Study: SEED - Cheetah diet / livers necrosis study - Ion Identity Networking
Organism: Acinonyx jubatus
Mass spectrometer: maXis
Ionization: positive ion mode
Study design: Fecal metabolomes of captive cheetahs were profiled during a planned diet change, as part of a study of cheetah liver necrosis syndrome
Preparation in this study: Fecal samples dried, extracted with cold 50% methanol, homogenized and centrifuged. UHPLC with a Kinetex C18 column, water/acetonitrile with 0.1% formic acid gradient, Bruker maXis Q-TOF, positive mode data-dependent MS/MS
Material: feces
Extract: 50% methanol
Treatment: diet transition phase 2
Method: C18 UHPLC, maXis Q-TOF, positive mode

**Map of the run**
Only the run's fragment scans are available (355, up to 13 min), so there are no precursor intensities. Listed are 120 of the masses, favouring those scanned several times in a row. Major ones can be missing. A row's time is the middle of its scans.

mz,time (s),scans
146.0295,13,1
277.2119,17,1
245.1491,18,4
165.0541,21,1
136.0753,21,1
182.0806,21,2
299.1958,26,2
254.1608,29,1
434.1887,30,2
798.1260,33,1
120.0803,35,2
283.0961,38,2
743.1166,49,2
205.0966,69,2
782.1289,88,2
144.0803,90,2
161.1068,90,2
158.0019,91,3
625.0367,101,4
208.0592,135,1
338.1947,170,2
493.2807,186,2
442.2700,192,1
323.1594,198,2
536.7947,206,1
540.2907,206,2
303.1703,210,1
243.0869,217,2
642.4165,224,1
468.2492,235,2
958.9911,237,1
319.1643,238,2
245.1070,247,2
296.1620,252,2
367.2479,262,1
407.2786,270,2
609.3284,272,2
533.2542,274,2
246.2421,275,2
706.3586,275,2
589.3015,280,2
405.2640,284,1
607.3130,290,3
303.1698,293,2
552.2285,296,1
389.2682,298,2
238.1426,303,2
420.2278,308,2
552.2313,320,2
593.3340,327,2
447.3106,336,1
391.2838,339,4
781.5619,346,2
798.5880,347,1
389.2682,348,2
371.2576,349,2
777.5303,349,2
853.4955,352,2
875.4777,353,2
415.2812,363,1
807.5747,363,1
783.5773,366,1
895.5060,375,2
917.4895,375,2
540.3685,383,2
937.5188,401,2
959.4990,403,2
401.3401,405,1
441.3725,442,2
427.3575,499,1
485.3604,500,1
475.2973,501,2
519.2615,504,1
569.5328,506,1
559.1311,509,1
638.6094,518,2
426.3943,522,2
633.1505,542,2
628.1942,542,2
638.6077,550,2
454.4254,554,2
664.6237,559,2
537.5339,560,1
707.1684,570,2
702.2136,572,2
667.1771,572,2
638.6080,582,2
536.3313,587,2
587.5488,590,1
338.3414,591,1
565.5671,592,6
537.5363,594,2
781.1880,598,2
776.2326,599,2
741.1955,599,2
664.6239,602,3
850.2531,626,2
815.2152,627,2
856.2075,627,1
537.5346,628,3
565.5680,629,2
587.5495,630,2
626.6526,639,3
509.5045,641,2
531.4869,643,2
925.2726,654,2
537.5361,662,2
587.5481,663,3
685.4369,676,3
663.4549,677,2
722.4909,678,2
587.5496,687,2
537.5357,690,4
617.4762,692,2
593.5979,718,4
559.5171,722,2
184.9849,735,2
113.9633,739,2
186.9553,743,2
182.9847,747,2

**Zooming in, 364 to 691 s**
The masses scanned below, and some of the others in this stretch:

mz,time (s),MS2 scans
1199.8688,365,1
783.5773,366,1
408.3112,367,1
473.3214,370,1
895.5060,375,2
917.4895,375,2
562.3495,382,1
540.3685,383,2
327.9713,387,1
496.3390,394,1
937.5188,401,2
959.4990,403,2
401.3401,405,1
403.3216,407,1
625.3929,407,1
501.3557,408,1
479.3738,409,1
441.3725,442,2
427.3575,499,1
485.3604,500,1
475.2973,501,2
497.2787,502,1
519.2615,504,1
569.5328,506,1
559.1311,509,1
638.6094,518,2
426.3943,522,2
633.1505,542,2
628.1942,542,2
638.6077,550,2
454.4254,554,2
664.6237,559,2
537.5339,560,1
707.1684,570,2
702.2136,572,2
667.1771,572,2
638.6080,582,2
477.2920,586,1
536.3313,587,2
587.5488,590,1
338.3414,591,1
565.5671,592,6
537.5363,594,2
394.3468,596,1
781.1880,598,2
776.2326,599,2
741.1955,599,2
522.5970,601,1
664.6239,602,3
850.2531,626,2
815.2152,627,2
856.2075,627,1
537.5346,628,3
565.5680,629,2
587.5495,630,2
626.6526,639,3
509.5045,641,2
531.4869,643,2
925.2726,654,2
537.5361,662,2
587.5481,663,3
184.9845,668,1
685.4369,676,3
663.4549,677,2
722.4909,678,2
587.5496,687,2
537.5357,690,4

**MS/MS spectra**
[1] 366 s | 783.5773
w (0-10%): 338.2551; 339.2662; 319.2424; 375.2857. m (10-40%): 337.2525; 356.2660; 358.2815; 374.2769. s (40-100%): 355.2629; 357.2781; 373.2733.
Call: Tentatively CC(CCC(=O)O)C1CCC2C3C(O)CC4CC(OC(=O)CCC(C)C5CCC6C7C(O)CC8CC(O)CCC8(C)C7CC(O)C56C)CCC4(C)C3CCC12C or a related isomer (C48H78O8, [M+H]+).
Peak assignments:
  m/z 319.2424 C24H31+
  m/z 337.2525 C24H33O+
  m/z 339.2662 C24H35O+
  m/z 355.2629 C24H35O2+
  m/z 357.2781 C24H37O2+
  m/z 373.2733 C24H37O3+
Structure candidates for C48H78O8 [M+H]+, most likely first:
  CC(CCC(=O)O)C1CCC2C3C(O)CC4CC(OC(=O)CCC(C)C5CCC6C7C(O)CC8CC(O)CCC8(C)C7CC(O)C56C)CCC4(C)C3CCC12C, p=0.38
  CC(CCC(=O)OC1CCC2(C)C(C1)CC(O)C1C2CC(O)C2(C)C(C(C)CCC(=O)O)CCC12)C1CCC2C3CCC4CC(O)CCC4(C)C3CC(O)C12C, p=0.10
  CC(CCC(=O)OC1CCC2(C)C(C1)CC(O)C1C2CC(O)C2(C)C(C(C)CCC(=O)O)CCC12)C1CCC2C3C(O)CC4CC(O)CCC4(C)C3CCC12C, p=0.07
  not listed, p=0.45

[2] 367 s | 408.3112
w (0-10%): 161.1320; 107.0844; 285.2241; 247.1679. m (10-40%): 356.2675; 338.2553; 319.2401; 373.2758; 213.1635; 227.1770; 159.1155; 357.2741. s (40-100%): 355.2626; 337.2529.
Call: Tentatively 7alpha-hydroxy-3-oxo-5beta-cholan-24-oate, CC(CCC(=O)O)C1CCC2C3C(O)CC4CC(=O)CCC4(C)C3CCC12C or a related isomer (C24H38O4, [M+NH4]+). Likely class: Steroids and steroid derivatives.
Peak assignments:
  m/z 107.0844 C8H11+
  m/z 159.1155 C12H15+
  m/z 161.1320 C12H17+
  m/z 213.1635 C16H21+
  m/z 247.1679 C16H23O2+
  m/z 319.2401 C24H31+
  m/z 337.2529 C24H33O+
  m/z 355.2626 C24H35O2+ loss of 2 H2O + NH3
Structure candidates for C24H38O4 [M+NH4]+, most likely first:
  7alpha-hydroxy-3-oxo-5beta-cholan-24-oate, CC(CCC(=O)O)C1CCC2C3C(O)CC4CC(=O)CCC4(C)C3CCC12C, p=0.40
  12alpha-hydroxy-3-oxo-5beta-cholan-24-oate, CC(CCC(=O)O)C1CCC2C3CCC4CC(=O)CCC4(C)C3CC(O)C12C, p=0.24
  3beta-Hydroxy-11-oxo-5beta-cholan-24-oic Acid, CC(CCC(=O)O)C1CCC2C3CCC4CC(O)CCC4(C)C3C(=O)CC12C, p=0.06
  CC(CCC(=O)O)C1CCC2C3CC(=O)C4CC(O)CCC4(C)C3CCC12C, p=0.05
  not listed, p=0.25

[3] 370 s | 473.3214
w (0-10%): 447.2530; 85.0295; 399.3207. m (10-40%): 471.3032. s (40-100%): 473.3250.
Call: Composition C27H46NaO5+; not identified further. This scan alone may not settle the call.

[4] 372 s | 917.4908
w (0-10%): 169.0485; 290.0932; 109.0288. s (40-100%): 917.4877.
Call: Ion formula probably C47H74NaO16+. This scan alone may not settle the call.
Peak assignments:
  m/z 109.0288 C6H5O2+
  m/z 169.0485 C8H9O4+
  m/z 290.0932 C19H14O3+•
  m/z 917.4877 C47H74NaO16+ (precursor)

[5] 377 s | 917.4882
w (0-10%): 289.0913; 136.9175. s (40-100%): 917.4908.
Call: Ion formula probably C47H74NaO16+. This scan alone may not settle the call.
Peak assignments:
  m/z 289.0913 C12H17O8+
  m/z 917.4908 C47H74NaO16+ (precursor)

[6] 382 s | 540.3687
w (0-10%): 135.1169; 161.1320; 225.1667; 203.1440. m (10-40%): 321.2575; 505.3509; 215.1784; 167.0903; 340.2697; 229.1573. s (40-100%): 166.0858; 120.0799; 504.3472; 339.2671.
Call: C33H49NO5, seen as [M+H]+. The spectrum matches Phe-DCA, CC(CCC(=O)NC(Cc1ccccc1)C(=O)O)C1CCC2C3CCC4CC(O)CCC4(C)C3CC(O)C12C (MSI level 2). Could also be Phenylalanine conjugated chenodeoxycholic acid (CC(CCC(=O)NC(Cc1ccccc1)C(=O)O)C1CCC2C3C(O)CC4CC(O)CCC4(C)C3CCC12C).
Peak assignments:
  m/z 120.0799 C8H10N+
  m/z 135.1169 C10H15+
  m/z 161.1320 C12H17+
  m/z 166.0858 C9H12NO2+
  m/z 215.1784 C16H23+
  m/z 229.1573 C16H21O+
  m/z 321.2575 C24H33+
  m/z 339.2671 C24H35O+
  m/z 504.3472 C33H46NO3+ loss of 2 H2O

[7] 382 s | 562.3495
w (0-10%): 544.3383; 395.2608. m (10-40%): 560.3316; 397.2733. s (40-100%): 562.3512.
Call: Comes out with scan 6, and the two masses fit one molecule, C33H49NO5, as [M+H]+ there and [M+Na]+ here. So this ion is probably C33H49NNaO5+.

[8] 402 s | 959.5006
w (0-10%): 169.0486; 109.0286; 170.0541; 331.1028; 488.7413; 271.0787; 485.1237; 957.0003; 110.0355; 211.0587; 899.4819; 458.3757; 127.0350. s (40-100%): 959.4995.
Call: Ion formula probably C49H76NaO17+. This scan alone may not settle the call.
Peak assignments:
  m/z 109.0286 C6H5O2+
  m/z 110.0355 C6H6O2+•
  m/z 169.0486 C8H9O4+
  m/z 211.0587 C10H11O5+
  m/z 331.1028 C14H19O9+
  m/z 899.4819 C49H71O15+
  m/z 959.4995 C49H76NaO17+ (precursor)

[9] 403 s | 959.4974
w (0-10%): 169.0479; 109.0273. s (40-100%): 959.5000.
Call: Ion formula probably C49H76NaO17+. This scan alone may not settle the call.
Peak assignments:
  m/z 109.0273 C6H5O2+
  m/z 169.0479 C8H9O4+
  m/z 959.5000 C49H76NaO17+ (precursor)

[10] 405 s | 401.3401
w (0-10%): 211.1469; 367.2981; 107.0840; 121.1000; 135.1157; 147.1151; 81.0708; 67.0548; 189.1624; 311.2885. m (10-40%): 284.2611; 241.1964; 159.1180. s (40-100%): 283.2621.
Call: Ion formula probably C27H45O2+.
Peak assignments:
  m/z 67.0548 C5H7+
  m/z 107.0840 C8H11+
  m/z 121.1000 C9H13+
  m/z 135.1157 C10H15+
  m/z 189.1624 C14H21+
  m/z 211.1469 C16H19+
  m/z 283.2621 C18H35O2+
  m/z 367.2981 C26H39O+
Structure candidates for C27H44O2 [M+H]+, most likely first:
  alfacalcidol, C=C1C(=CC=C2CCCC3(C)C2CCC3C(C)CCCC(C)C)CC(O)CC1O, p=0.11
  CC(=O)OC1CCC2(C)C(=CCC3C2CCC2(C)C(C(C)CC(C)C)CCC32)C1, p=0.05
  not listed, p=0.84

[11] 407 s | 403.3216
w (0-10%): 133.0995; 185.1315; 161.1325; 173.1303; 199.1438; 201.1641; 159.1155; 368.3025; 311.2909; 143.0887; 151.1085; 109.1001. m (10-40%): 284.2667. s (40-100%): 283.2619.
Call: Ion formula probably C26H43O3+. This scan alone may not settle the call.
Peak assignments:
  m/z 109.1001 C8H13+
  m/z 159.1155 C12H15+
  m/z 161.1325 C12H17+
  m/z 185.1315 C14H17+
  m/z 201.1641 C15H21+
  m/z 283.2619 C18H35O2+

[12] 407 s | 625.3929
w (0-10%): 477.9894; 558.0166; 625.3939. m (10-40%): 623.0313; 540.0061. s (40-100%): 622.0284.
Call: Ion formula probably C34H57O10+. This spectrum alone may not be enough to confirm it. Much of the strong signal is not assigned to this ion.

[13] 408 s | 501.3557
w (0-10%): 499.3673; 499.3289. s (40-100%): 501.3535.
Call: Composition C29H50NaO5+; not identified further. This ion alone may not settle the call.

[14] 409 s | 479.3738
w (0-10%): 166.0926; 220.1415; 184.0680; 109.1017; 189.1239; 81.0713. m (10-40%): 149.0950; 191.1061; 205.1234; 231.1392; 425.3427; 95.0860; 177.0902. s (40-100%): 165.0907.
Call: Tentatively Cc1c(C)c2c(c(C)c1O)CCC(C)(CCCC(C)CCCC(C)(O)CCC(O)C(C)(C)O)O2 or a related isomer (C29H50O5, [M+H]+). This scan alone may not settle the call.
Peak assignments:
  m/z 95.0860 C7H11+
  m/z 109.1017 C8H13+
  m/z 149.0950 C10H13O+
  m/z 165.0907 C10H13O2+
  m/z 177.0902 C11H13O2+
  m/z 191.1061 C12H15O2+
  m/z 425.3427 C29H45O2+ loss of 3 H2O
Structure candidates for C29H50O5 [M+H]+, most likely first:
  Cc1c(C)c2c(c(C)c1O)CCC(C)(CCCC(C)CCCC(C)(O)CCC(O)C(C)(C)O)O2, p=0.37
  Cc1c(C)c2c(c(C)c1O)CCC(C)(CCCC(CO)CCCC(CO)CCCC(C)CO)O2, p=0.07
  CCC(O)C(O)CCC(C)(O)CCCC(C)CCCC1(C)CCc2c(C)c(O)c(C)c(C)c2O1, p=0.05
  not listed, p=0.51

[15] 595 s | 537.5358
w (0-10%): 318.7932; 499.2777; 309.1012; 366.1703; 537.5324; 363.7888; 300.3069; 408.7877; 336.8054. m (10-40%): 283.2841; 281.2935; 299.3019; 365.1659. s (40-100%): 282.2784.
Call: Tentatively N-[2-(hexadecanoylamino)ethyl]hexadecanamide, CCCCCCCCCCCCCCCC(=O)NCCNC(=O)CCCCCCCCCCCCCCC or a related isomer (C34H68N2O2, [M+H]+). This scan alone may not settle the call.
Peak assignments:
  m/z 281.2935 C18H37N2+
  m/z 282.2784 C18H36NO+
  m/z 537.5324 C34H69N2O2+ (precursor)

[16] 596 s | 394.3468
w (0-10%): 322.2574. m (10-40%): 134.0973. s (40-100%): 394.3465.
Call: Composition C28H44N+; not identified further. This scan alone may not settle the call.

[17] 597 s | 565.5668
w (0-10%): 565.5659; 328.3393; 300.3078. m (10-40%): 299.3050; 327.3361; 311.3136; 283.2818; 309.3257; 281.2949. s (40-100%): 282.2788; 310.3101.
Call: [M+H]+ of C36H72N2O2; probably N-[2-(hexadecanoylamino)ethyl]octadecanamide, CCCCCCCCCCCCCCCCCC(=O)NCCNC(=O)CCCCCCCCCCCCCCC or a near isomer.
Peak assignments:
  m/z 281.2949 C18H37N2+
  m/z 282.2788 C18H36NO+
  m/z 299.3050 C18H39N2O+
  m/z 309.3257 C20H41N2+
  m/z 310.3101 C20H40NO+
  m/z 327.3361 C20H43N2O+
  m/z 565.5659 C36H73N2O2+ (precursor)

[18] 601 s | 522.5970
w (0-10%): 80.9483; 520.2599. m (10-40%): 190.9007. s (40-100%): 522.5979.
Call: Ion formula probably C36H76N+. This scan alone may not settle the call.

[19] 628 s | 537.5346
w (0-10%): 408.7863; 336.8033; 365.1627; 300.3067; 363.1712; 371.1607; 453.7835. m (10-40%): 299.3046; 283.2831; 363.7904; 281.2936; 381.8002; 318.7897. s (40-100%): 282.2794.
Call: Tentatively N-[2-(hexadecanoylamino)ethyl]hexadecanamide, CCCCCCCCCCCCCCCC(=O)NCCNC(=O)CCCCCCCCCCCCCCC or a related isomer (C34H68N2O2, [M+H]+). Likely class: Fatty Acyls.
Peak assignments:
  m/z 281.2936 C18H37N2+
  m/z 282.2794 C18H36NO+
  m/z 299.3046 C18H39N2O+

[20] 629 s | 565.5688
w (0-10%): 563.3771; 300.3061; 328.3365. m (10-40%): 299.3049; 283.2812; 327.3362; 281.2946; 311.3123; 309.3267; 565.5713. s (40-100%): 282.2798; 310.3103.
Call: [M+H]+ of C36H72N2O2; probably N-[2-(hexadecanoylamino)ethyl]octadecanamide, CCCCCCCCCCCCCCCCCC(=O)NCCNC(=O)CCCCCCCCCCCCCCC or a near isomer.
Peak assignments:
  m/z 281.2946 C18H37N2+
  m/z 282.2798 C18H36NO+
  m/z 299.3049 C18H39N2O+
  m/z 309.3267 C20H41N2+
  m/z 310.3103 C20H40NO+
  m/z 327.3362 C20H43N2O+
  m/z 565.5713 C36H73N2O2+ (precursor)

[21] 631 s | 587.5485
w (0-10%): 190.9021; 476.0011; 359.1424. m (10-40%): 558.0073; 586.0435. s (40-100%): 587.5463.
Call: Elutes with scan 20, and the two masses fit one molecule, C36H72N2O2, as [M+H]+ there and [M+Na]+ here. That would make the ion C36H72N2NaO2+.

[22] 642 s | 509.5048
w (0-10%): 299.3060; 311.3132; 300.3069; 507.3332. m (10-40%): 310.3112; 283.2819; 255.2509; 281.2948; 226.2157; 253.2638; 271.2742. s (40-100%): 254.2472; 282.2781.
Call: Tentatively N-[2-(tetradecanoylamino)ethyl]hexadecanamide, CCCCCCCCCCCCCCCC(=O)NCCNC(=O)CCCCCCCCCCCCC or a related isomer (C32H64N2O2, [M+H]+).
Peak assignments:
  m/z 226.2157 C14H28NO+
  m/z 253.2638 C16H33N2+
  m/z 254.2472 C16H32NO+
  m/z 271.2742 C16H35N2O+
  m/z 281.2948 C18H37N2+
  m/z 282.2781 C18H36NO+
  m/z 299.3060 C18H39N2O+
  m/z 310.3112 C20H40NO+

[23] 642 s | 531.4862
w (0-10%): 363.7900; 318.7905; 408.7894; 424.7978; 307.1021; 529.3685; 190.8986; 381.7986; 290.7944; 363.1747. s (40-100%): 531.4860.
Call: Elutes with scan 22, and the two masses fit one molecule, C32H64N2O2, as [M+H]+ there and [M+Na]+ here. So this ion is probably C32H64N2NaO2+.

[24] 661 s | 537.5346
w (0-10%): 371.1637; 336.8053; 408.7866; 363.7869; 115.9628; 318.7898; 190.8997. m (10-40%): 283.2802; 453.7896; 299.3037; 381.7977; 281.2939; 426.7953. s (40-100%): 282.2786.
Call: Tentatively N-[2-(hexadecanoylamino)ethyl]hexadecanamide, CCCCCCCCCCCCCCCC(=O)NCCNC(=O)CCCCCCCCCCCCCCC or a related isomer (C34H68N2O2, [M+H]+).
Peak assignments:
  m/z 281.2939 C18H37N2+
  m/z 282.2786 C18H36NO+
  m/z 299.3037 C18H39N2O+

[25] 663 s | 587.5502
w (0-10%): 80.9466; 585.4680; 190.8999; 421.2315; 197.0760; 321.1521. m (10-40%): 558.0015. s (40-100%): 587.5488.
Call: Likely inorganic or metal-containing ion. This scan alone may not settle the call.

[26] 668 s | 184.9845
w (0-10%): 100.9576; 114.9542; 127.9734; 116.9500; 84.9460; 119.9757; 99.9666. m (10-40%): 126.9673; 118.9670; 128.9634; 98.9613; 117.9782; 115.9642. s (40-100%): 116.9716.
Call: Likely inorganic or metal-containing ion.

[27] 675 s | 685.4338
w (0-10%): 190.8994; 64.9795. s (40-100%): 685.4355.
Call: Composition C42H63NaO4P+; not identified further. This ion alone may not settle the call.

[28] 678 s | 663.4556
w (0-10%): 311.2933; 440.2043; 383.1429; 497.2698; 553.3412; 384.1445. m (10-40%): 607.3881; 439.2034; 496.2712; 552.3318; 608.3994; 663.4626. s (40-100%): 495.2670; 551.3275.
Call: [M+H]+ of Tris(2,4-di-tert-butylphenyl)phosphate (C42H63O4P); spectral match. CC(C)(C)c1ccc(OP(=O)(Oc2ccc(C(C)(C)C)cc2C(C)(C)C)Oc2ccc(C(C)(C)C)cc2C(C)(C)C)c(C(C)(C)C)c1 Stereochemistry is not determined.
Peak assignments:
  m/z 439.2034 C26H32O4P+
  m/z 495.2670 C30H40O4P+
  m/z 551.3275 C34H48O4P+
  m/z 607.3881 C38H56O4P+ loss of C4H8
  m/z 608.3994 C38H57O4P+•

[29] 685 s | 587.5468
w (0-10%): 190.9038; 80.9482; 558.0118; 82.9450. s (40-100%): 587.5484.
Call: Likely inorganic or metal-containing ion.

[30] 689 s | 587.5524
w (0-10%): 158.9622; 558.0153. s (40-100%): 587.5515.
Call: Likely inorganic or metal-containing ion. This scan alone may not settle the call.

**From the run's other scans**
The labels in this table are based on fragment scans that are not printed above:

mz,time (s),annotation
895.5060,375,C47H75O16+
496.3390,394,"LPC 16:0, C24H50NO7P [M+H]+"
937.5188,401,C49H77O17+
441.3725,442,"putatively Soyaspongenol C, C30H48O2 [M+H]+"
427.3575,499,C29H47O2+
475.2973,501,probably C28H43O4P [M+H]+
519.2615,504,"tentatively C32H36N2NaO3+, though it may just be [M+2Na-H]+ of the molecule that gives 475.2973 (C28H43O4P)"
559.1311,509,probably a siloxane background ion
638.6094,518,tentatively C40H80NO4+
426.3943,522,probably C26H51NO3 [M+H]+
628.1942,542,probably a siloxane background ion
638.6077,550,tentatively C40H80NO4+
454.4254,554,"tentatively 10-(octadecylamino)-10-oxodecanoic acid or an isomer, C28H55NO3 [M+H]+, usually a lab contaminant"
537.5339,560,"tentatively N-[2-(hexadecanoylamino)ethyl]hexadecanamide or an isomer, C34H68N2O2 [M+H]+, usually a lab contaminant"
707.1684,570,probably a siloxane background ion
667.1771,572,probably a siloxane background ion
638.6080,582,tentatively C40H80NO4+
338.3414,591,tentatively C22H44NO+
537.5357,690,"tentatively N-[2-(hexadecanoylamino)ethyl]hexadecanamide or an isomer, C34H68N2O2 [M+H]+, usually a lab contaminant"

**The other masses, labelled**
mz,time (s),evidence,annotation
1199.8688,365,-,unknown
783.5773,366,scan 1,"tentatively CC(CCC(=O)O)C1CCC2C3C(O)CC4CC(OC(=O)CCC(C)C5CCC6C7C(O)CC8CC(O)CCC8(C)C7CC(O)C56C)CCC4(C)C3CCC12C or an isomer, C48H78O8 [M+H]+"
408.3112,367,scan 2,"tentatively 7alpha-hydroxy-3-oxo-5beta-cholan-24-oate or an isomer, C24H38O4 [M+NH4]+"
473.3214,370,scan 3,probably C27H46NaO5+
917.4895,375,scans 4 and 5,tentatively C47H74NaO16+
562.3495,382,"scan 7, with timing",probably [M+Na]+ of the molecule that gives 540.3685 (putatively Phe-DCA or an isomer)
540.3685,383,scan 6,"putatively Phe-DCA or an isomer, C33H49NO5 [M+H]+"
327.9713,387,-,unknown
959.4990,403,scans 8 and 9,tentatively C49H76NaO17+
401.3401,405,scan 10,tentatively C27H45O2+
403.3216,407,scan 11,tentatively C26H43O3+
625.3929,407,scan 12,tentatively C34H57O10+ (the spectrum may be mixed)
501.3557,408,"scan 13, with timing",probably [M+Na]+ of the molecule that gives 479.3738 (C29H50O5)
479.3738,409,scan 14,"tentatively Cc1c(C)c2c(c(C)c1O)CCC(C)(CCCC(C)CCCC(C)(O)CCC(O)C(C)(C)O)O2 or an isomer, C29H50O5 [M+H]+"
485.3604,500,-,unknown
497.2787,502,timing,probably [M+Na]+ of the molecule that gives 475.2973 (C28H43O4P)
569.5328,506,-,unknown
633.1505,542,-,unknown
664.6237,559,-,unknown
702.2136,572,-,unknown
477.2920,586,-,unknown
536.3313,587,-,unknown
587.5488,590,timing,"probably [M+Na]+ of the molecule that gives 565.5671 (likely N-[2-(hexadecanoylamino)ethyl]octadecanamide or an isomer), usually a lab contaminant"
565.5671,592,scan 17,"likely N-[2-(hexadecanoylamino)ethyl]octadecanamide or an isomer, C36H72N2O2 [M+H]+, usually a lab contaminant"
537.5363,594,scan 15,"tentatively N-[2-(hexadecanoylamino)ethyl]hexadecanamide or an isomer, C34H68N2O2 [M+H]+, usually a lab contaminant"
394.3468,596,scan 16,probably C28H44N+
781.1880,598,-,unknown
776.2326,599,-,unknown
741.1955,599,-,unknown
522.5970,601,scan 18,tentatively C36H76N+
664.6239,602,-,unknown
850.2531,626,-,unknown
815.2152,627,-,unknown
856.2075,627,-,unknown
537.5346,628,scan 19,"tentatively N-[2-(hexadecanoylamino)ethyl]hexadecanamide or an isomer, C34H68N2O2 [M+H]+, usually a lab contaminant"
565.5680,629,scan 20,"likely N-[2-(hexadecanoylamino)ethyl]octadecanamide or an isomer, C36H72N2O2 [M+H]+, usually a lab contaminant"
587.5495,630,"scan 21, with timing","probably [M+Na]+ of the molecule that gives 565.5680 (likely N-[2-(hexadecanoylamino)ethyl]octadecanamide or an isomer), usually a lab contaminant"
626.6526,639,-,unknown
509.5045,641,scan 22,"tentatively N-[2-(tetradecanoylamino)ethyl]hexadecanamide or an isomer, C32H64N2O2 [M+H]+, usually a lab contaminant"
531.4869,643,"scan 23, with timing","probably [M+Na]+ of the molecule that gives 509.5045 (C32H64N2O2), usually a lab contaminant"
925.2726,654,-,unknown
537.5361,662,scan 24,"tentatively N-[2-(hexadecanoylamino)ethyl]hexadecanamide or an isomer, C34H68N2O2 [M+H]+, usually a lab contaminant"
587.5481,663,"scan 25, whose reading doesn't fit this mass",unknown
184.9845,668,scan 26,probably an inorganic or metal-containing ion
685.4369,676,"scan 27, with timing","probably [M+Na]+ of the molecule that gives 663.4549 (putatively Tris(2,4-di-tert-butylphenyl)phosphate), usually a lab contaminant"
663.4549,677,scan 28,"putatively Tris(2,4-di-tert-butylphenyl)phosphate, C42H63O4P [M+H]+, usually a lab contaminant"
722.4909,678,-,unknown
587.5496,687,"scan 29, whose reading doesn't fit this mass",unknown

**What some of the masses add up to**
- At 383 s, 2 masses probably come from one molecule, putatively Phe-DCA or an isomer (C33H49NO5): 540.3685 [M+H]+ and 562.3495 [M+Na]+.
- At 409 s, 2 masses probably come from one molecule, tentatively Cc1c(C)c2c(c(C)c1O)CCC(C)(CCCC(C)CCCC(C)(O)CCC(O)C(C)(C)O)O2 or an isomer (C29H50O5): 479.3738 [M+H]+ and 501.3557 [M+Na]+.
- At 501 s, 2 masses probably come from one molecule, C28H43O4P: 475.2973 [M+H]+ and 497.2787 [M+Na]+.
- At 592 s, 2 masses probably come from one molecule, likely N-[2-(hexadecanoylamino)ethyl]octadecanamide or an isomer (C36H72N2O2), usually a lab contaminant: 565.5671 [M+H]+ and 587.5488 [M+Na]+.
- At 629 s, 2 masses probably come from one molecule, likely N-[2-(hexadecanoylamino)ethyl]octadecanamide or an isomer (C36H72N2O2), usually a lab contaminant: 565.5680 [M+H]+ and 587.5495 [M+Na]+.
- At 641 s, 2 masses probably come from one molecule, tentatively N-[2-(tetradecanoylamino)ethyl]hexadecanamide or an isomer (C32H64N2O2), usually a lab contaminant: 509.5045 [M+H]+ and 531.4869 [M+Na]+.
- At 677 s, 2 masses probably come from one molecule, putatively Tris(2,4-di-tert-butylphenyl)phosphate (C42H63O4P), usually a lab contaminant: 663.4549 [M+H]+ and 685.4369 [M+Na]+.